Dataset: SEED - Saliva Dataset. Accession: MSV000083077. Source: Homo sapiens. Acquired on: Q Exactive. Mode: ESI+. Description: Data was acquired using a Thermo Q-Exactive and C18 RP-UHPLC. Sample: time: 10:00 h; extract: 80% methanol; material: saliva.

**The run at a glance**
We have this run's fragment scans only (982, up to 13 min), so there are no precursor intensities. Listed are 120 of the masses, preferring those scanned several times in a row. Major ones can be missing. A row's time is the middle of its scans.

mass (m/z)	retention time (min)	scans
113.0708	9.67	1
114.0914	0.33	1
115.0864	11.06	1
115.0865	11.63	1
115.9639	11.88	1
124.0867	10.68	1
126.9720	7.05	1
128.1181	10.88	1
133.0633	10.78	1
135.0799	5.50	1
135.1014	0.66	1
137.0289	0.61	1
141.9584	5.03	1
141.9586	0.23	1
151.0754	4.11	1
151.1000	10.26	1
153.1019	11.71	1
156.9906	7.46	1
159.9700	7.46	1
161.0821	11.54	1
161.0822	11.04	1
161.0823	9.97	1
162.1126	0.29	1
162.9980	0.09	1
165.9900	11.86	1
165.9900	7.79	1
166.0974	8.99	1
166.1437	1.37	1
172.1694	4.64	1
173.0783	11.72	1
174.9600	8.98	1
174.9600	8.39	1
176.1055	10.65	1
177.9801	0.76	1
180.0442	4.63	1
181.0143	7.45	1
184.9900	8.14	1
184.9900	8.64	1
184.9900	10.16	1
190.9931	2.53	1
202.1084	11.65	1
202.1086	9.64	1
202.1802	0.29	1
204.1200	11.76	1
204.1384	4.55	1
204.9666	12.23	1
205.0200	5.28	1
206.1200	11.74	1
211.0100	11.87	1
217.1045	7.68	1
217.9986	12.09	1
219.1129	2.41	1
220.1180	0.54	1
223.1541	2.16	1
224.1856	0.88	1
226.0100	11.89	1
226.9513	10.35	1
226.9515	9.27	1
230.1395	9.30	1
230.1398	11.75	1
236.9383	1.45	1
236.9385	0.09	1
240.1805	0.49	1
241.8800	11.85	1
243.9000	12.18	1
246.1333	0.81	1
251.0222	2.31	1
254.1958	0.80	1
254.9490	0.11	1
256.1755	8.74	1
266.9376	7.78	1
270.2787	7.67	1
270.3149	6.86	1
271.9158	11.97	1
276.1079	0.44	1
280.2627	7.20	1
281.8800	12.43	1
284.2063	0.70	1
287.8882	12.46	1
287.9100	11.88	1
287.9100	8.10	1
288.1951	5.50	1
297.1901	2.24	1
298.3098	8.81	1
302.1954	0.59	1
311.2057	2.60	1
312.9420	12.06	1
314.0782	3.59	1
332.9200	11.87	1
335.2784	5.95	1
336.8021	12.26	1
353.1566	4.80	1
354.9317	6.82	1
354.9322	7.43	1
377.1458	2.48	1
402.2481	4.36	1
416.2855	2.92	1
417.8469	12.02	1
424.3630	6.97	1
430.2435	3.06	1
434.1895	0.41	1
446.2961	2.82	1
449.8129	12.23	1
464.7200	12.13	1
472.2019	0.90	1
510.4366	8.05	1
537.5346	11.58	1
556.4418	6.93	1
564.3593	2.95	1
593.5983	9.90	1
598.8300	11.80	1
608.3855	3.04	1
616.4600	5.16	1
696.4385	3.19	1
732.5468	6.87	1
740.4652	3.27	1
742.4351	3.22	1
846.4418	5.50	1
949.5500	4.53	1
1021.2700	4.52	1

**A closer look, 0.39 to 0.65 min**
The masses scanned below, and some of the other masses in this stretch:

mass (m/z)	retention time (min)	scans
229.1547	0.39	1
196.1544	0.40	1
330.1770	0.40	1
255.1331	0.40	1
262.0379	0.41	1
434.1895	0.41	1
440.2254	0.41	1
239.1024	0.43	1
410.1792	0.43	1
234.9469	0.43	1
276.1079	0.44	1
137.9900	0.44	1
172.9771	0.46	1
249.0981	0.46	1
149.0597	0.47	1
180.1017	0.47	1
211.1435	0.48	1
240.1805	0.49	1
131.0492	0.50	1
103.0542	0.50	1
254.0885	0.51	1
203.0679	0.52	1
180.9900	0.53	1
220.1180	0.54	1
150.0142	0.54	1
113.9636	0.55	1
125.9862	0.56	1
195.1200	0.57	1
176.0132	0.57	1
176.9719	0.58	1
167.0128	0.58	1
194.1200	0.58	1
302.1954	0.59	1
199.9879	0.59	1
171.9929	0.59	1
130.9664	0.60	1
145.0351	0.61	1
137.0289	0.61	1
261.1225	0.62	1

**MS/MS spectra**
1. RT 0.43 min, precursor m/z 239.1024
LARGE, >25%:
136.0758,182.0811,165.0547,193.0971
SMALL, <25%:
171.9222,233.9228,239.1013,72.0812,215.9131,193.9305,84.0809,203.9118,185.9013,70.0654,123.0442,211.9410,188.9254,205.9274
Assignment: Formula C11H14N2O4, ion [M+H]+. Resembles Gly-Tyr (NCC(=O)NC(Cc1ccc(O)cc1)C(=O)O) but not peak for peak; possibly an isomer. (Organic acids and derivatives > Carboxylic acids and derivatives).
Peak formulas, by exact mass: 123.0442 = C7H7O2+; 136.0758 = C8H10NO+; 165.0547 = C9H9O3+ loss of C2H6N2O; 182.0811 = C9H12NO3+ loss of C2H3NO; 193.0971 = C10H13N2O2+ loss of CH2O2; 239.1013 = precursor

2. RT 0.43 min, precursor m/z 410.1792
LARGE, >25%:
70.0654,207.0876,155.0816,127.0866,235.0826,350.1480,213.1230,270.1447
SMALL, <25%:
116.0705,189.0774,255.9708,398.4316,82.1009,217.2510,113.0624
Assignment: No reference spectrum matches. No confident formula. Small ions: 155.0816 C7H11N2O2+, 116.0705 C5H10NO2+, 70.0654 C4H8N+. Possible markers: 70.0654 (proline immonium).

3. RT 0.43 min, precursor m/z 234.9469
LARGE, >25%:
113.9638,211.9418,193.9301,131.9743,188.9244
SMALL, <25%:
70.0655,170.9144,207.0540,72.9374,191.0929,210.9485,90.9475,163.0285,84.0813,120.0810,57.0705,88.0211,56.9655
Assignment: Reads as inorganic or metal-containing ion. Confidence 0.80.

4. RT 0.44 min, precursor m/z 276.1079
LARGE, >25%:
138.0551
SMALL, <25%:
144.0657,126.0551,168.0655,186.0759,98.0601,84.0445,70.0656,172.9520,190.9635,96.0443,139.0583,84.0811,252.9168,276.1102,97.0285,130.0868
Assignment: Likely N-Acetylmuramic Acid, CC(=O)NC1C(O)OC(CO)C(O)C1OC(C)C(=O)O (C11H19NO8, [M+H-H2O]+). Confidence 0.76. Likely class: Organooxygen compounds.
Peak formulas, by exact mass: 70.0656 = C4H8N+; 84.0445 = C4H6NO+; 98.0601 = C5H8NO+; 126.0551 = C6H8NO2+; 138.0551 = C7H8NO2+; 144.0657 = C6H10NO3+; 168.0655 = C8H10NO3+; 186.0759 = C8H12NO4+ loss of C3H6O3; 276.1102 = precursor
Candidates, with the chance of each: N-Acetylmuramic Acid, CC(=O)NC1C(O)OC(CO)C(O)C1OC(C)C(=O)O as [M+H-H2O]+: 76%; CC(O)=NC1C2OCC(O2)C(O)C1OC(C)C(=O)O as [M+H]+: 13%; other: 11%

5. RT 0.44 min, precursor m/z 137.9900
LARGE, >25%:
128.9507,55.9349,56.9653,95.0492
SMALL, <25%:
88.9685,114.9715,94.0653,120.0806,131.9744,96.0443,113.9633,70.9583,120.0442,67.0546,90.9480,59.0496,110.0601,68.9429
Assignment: Reads as inorganic or metal-containing ion. Confidence 0.80.

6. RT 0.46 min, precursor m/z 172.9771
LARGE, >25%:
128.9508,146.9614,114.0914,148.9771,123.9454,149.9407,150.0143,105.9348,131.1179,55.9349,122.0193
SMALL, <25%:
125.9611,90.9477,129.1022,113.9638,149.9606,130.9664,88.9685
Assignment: Probably not a sample metabolite as such: iron adduct ion, FeC4H7NO3+. Confidence 0.96.

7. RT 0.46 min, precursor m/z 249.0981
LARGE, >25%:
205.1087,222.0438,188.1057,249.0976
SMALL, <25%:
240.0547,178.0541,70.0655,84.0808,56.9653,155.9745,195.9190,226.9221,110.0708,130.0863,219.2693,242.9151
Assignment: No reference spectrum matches. No confident formula. Neutral losses: CO2 to 205.1087. Small ions: 84.0808 C5H10N+, 70.0655 C4H8N+. Possible markers: 70.0655 (proline immonium).

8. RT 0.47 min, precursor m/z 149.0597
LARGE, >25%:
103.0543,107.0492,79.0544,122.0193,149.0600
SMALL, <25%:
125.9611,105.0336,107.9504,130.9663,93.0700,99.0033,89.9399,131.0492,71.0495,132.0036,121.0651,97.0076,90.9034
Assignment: Ion C9H9O2+, likely [M+H]+ of C9H8O2; structure open. Confidence 0.71.
Peak formulas, by exact mass: 79.0544 = C6H7+ loss of C3H2O2; 93.0700 = C7H9+ loss of C2O2; 103.0543 = C8H7+ loss of CH2O2; 105.0336 = C7H5O+ loss of C2H4O; 107.0492 = C7H7O+ loss of C2H2O; 121.0651 = C8H9O+ loss of CO; 131.0492 = C9H7O+ loss of H2O; 149.0600 = precursor

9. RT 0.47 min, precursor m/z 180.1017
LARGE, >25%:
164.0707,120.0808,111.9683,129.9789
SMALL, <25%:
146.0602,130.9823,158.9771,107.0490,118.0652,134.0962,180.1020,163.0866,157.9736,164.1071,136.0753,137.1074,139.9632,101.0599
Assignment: Ion C10H14NO2+, likely [M+H]+ of C10H13NO2; structure open. Confidence 0.91.
Peak formulas, by exact mass: 101.0599 = C5H9O2+ loss of C5H5N; 107.0490 = C7H7O+ loss of C3H7NO; 118.0652 = C8H8N+ loss of C2H6O2; 120.0808 = C8H10N+ loss of C2H4O2; 134.0962 = C9H12N+ loss of CH2O2; 136.0753 = C8H10NO+ loss of C2H4O; 146.0602 = C9H8NO+; 164.0707 = C9H10NO2+ loss of CH4; 180.1020 = precursor

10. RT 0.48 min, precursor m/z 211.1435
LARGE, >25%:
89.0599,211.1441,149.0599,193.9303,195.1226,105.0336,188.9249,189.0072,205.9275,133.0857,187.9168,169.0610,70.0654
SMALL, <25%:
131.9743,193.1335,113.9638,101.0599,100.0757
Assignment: Ion formula probably C11H19N2O2+. Some main peaks are unassigned, so the spectrum may be mixed.

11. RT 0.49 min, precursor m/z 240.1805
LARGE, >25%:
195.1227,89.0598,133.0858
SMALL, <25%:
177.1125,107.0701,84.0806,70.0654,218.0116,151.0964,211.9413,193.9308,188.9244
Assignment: Likely 3,6,9,12-Tetraoxatetradecan-1-ol, CCOCCOCCOCCOCCO (C10H22O5, [M+NH4]+). Confidence 0.72. Likely class: Organooxygen compounds.
Peak formulas, by exact mass: 89.0598 = C4H9O2+; 107.0701 = C4H11O3+ (piece *OCCOCCO); 177.1125 = C8H17O4+; 195.1227 = C8H19O5+ loss of C2H7N
Candidates for C10H22O5 [M+NH4]+, with the chance of each: 3,6,9,12-Tetraoxatetradecan-1-ol, CCOCCOCCOCCOCCO: 72%; other: 28%

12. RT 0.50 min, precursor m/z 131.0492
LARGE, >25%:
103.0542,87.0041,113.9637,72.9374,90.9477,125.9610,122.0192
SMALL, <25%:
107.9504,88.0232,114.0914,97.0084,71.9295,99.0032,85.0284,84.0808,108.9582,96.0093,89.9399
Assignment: Elutes with scan 8, and together they fit one molecule, C9H8O2, as [M+H]+ there and [M+H-H2O]+ here. From this scan alone: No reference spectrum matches. No confident formula. Neutral losses: CO to 103.0542. Small ions: 103.0542 C8H7+, 84.0808 C5H10N+. Possible markers: 84.0808 (lysine or pipecolate immonium).

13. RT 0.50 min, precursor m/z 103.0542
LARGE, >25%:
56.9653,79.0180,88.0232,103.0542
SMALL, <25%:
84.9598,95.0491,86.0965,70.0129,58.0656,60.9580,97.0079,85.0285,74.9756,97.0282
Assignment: The ion is C8H7+. This scan alone may not settle the call. Some main peaks are unassigned, so the spectrum may be mixed.

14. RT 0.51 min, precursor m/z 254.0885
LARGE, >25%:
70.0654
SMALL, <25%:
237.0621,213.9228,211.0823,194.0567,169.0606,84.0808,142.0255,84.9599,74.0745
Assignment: Ion C9H12N5O4+, likely [M+H]+ of C9H11N5O4; structure open. Confidence 0.71.
Peak formulas, by exact mass: 70.0654 = C4H8N+; 194.0567 = C8H8N3O3+ loss of CH4N2O; 211.0823 = C8H11N4O3+ loss of HNCO; 237.0621 = C9H9N4O4+ loss of NH3

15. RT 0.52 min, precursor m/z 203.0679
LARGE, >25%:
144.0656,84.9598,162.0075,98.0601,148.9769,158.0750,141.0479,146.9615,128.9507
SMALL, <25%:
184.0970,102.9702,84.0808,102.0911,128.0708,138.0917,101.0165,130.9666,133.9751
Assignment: Probably not a sample metabolite as such: calcium adduct ion, CaC4H16N2O3Na+. Confidence 0.51.

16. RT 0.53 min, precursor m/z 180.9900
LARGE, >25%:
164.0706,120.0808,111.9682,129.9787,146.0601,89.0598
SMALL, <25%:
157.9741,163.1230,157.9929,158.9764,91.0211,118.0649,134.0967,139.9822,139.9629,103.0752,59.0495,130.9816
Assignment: Reads as inorganic or metal-containing ion. This scan alone may not settle the call. Confidence 0.78.

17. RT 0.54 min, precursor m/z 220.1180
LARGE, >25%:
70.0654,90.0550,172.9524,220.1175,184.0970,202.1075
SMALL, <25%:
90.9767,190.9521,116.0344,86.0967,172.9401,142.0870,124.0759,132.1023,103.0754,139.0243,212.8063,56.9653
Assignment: Tentatively pantothenic acid, CC(C)(CO)C(O)C(=O)NCCC(=O)O or a related isomer (C9H17NO5, [M+H]+). Confidence 0.60.
Peak formulas, by exact mass: 70.0654 = C4H8N+; 86.0967 = C5H12N+; 90.0550 = C3H8NO2+; 103.0754 = C5H11O2+; 116.0344 = C4H6NO3+; 124.0759 = C7H10NO+; 132.1023 = C6H14NO2+ loss of C3H4O3; 142.0870 = C7H12NO2+ loss of C2H6O3; 184.0970 = C9H14NO3+ loss of 2 H2O; 202.1075 = C9H16NO4+ loss of H2O; 220.1175 = precursor
Candidates for C9H17NO5 [M+H]+, with the chance of each: pantothenic acid, CC(C)(CO)C(O)C(=O)NCCC(=O)O: 39%; COC(=O)CNC(=O)C(O)C(C)(C)CO: 3%; other: 58%

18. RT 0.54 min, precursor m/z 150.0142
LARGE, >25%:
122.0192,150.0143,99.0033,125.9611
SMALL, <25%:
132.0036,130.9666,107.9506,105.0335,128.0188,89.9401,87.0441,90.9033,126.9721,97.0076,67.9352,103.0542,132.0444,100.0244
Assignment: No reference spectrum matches. No confident formula. Neutral losses: H2O to 132.0036, CO to 122.0192.

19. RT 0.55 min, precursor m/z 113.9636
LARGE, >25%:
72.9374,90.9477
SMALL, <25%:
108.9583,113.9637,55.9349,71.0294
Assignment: Probably not a sample metabolite as such: iron adduct ion, FeC2H4NO+. Confidence 0.97.

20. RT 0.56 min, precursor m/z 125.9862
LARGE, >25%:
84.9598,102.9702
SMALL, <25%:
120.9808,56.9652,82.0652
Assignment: Probably not a sample metabolite as such: calcium adduct ion, CaC3H4NO2+. Confidence 0.65.

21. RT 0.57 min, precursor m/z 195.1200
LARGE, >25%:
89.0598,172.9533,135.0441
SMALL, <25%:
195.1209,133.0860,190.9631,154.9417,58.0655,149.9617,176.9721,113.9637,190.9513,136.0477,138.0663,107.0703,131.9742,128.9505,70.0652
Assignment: Ion formula probably C11H16NO2+. The selected precursor is its M+1 isotope peak. Confidence 0.60.

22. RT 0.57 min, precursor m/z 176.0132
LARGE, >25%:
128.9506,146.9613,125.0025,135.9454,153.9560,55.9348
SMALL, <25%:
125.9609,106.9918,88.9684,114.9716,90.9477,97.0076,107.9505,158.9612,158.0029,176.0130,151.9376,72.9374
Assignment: Reads as inorganic or metal-containing ion. Confidence 0.80.

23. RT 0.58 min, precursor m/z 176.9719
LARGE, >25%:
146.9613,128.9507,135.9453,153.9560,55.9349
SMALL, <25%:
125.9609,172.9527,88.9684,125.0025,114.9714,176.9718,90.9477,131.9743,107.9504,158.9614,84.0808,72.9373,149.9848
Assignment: Reads as inorganic or metal-containing ion. Confidence 0.80.

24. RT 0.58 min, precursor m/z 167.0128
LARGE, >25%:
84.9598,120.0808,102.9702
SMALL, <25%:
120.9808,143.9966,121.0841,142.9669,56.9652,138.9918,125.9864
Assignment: Probably not a sample metabolite as such: calcium adduct ion, CaC5H7N2O2+. Confidence 0.86.

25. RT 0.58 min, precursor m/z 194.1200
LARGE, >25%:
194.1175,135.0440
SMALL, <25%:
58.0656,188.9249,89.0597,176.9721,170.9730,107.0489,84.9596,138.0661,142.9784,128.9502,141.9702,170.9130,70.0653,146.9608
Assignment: Ion C11H16NO2+, likely [M+H]+ of C11H15NO2; structure open. Confidence 0.81.
Peak formulas, by exact mass: 58.0656 = C3H8N+; 107.0489 = C7H7O+ loss of C4H9NO; 135.0440 = C8H7O2+ loss of C3H9N; 194.1175 = precursor
Candidates for C11H15NO2 [M+H]+, with the chance of each: Butyl 4-aminobenzoate, CCCCOC(=O)c1ccc(N)cc1: 20%; pentyl pyridine-4-carboxylate, CCCCCOC(=O)c1ccncc1: 4%; other: 76%

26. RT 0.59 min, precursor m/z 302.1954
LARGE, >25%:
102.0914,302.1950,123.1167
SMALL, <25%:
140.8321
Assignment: Ion formula probably C15H28NO5+. Confidence 0.83.
Peak formulas, by exact mass: 102.0914 = C5H12NO+; 123.1167 = C9H15+; 302.1950 = precursor
Candidates for C15H27NO5 [M+H]+, with the chance of each: CC1(C)CC(OC(=O)CCC(=O)O)CC(C)(C)N1CCO: 26%; CCON1C(C)(C)CC(OC(=O)CCC(=O)O)CC1(C)C: 4%; other: 70%

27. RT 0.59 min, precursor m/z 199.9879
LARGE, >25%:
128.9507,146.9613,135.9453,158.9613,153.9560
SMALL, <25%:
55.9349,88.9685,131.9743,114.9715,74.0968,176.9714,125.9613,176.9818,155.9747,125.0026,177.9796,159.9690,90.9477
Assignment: Reads as inorganic or metal-containing ion. Confidence 0.80.

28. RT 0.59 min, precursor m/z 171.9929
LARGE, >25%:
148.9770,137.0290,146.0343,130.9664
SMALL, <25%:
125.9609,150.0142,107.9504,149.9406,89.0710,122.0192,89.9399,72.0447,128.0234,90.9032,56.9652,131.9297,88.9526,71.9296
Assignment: Reads as inorganic or metal-containing ion. Confidence 0.80.

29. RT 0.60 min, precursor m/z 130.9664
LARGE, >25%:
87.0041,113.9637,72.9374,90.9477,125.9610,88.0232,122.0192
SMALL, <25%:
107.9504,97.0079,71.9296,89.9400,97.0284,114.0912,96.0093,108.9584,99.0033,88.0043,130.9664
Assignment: Probably not a sample metabolite as such: iron adduct ion, FeC2H5NO2+. Confidence 0.97.

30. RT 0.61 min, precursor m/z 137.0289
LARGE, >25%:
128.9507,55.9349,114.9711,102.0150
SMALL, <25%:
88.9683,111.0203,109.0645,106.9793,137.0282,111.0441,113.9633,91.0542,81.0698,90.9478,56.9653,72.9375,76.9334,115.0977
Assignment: Reads as inorganic or metal-containing ion. Confidence 0.80.

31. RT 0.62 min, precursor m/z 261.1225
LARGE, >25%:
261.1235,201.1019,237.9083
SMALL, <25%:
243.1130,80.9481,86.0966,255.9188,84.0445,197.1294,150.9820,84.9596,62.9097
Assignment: Ion C14H17N2O3+, likely [M+H]+ of C14H16N2O3; structure open. Confidence 0.76.
Peak formulas, by exact mass: 84.0445 = C4H6NO+; 86.0966 = C5H12N+; 201.1019 = C12H13N2O+ loss of C2H4O2; 243.1130 = C14H15N2O2+ loss of H2O; 261.1235 = precursor

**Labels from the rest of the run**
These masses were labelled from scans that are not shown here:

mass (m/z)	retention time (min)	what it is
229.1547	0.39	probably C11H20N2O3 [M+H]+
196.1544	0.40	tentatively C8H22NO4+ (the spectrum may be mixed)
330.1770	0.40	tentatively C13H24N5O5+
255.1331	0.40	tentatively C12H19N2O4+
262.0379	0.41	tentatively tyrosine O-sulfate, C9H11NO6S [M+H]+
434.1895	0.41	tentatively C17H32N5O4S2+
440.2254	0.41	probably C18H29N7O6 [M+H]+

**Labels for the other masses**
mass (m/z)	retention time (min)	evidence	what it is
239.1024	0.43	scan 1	tentatively Gly-Tyr or an isomer, C11H14N2O4 [M+H]+
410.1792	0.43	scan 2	not assigned
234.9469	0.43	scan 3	probably an inorganic or metal-containing ion
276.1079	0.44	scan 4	likely N-Acetylmuramic Acid, C11H19NO8 [M+H-H2O]+
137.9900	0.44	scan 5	probably an inorganic or metal-containing ion
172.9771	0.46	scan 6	probably an iron adduct ion
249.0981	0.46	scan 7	not assigned
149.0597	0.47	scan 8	probably C9H8O2 [M+H]+
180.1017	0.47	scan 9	probably C10H13NO2 [M+H]+
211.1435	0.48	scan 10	tentatively C11H19N2O2+ (the spectrum may be mixed)
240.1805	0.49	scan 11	likely 3,6,9,12-Tetraoxatetradecan-1-ol, C10H22O5 [M+NH4]+, usually a lab contaminant
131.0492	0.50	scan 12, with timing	probably [M+H-H2O]+ of the molecule that gives 149.0597 (C9H8O2)
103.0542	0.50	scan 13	probably C8H7+ (the spectrum may be mixed)
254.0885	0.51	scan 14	probably C9H11N5O4 [M+H]+
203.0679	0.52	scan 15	probably a calcium adduct ion
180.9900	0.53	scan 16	probably an inorganic or metal-containing ion
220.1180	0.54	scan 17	tentatively pantothenic acid or an isomer, C9H17NO5 [M+H]+
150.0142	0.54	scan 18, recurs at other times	not assigned (perhaps background, or a peak's tail)
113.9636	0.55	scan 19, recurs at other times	probably an iron adduct ion (perhaps background, or a peak's tail)
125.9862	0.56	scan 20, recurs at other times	probably a calcium adduct ion (perhaps background, or a peak's tail)
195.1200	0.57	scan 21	perhaps an isotope peak of C11H16NO2+
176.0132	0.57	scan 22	probably an inorganic or metal-containing ion
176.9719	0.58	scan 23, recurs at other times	probably an inorganic or metal-containing ion (perhaps background, or a peak's tail)
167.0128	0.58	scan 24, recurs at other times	probably a calcium adduct ion (perhaps background, or a peak's tail)
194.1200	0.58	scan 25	probably C11H15NO2 [M+H]+
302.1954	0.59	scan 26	tentatively C15H28NO5+
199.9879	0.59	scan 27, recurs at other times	probably an inorganic or metal-containing ion (perhaps background, or a peak's tail)
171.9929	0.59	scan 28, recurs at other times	probably an inorganic or metal-containing ion (perhaps background, or a peak's tail)
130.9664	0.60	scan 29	probably an iron adduct ion
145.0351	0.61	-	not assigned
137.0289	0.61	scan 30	probably an inorganic or metal-containing ion
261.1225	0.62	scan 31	probably C14H16N2O3 [M+H]+

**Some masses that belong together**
- At 0.47 min, 2 masses probably come from one molecule, C9H8O2: 149.0597 [M+H]+ and 131.0492 [M+H-H2O]+.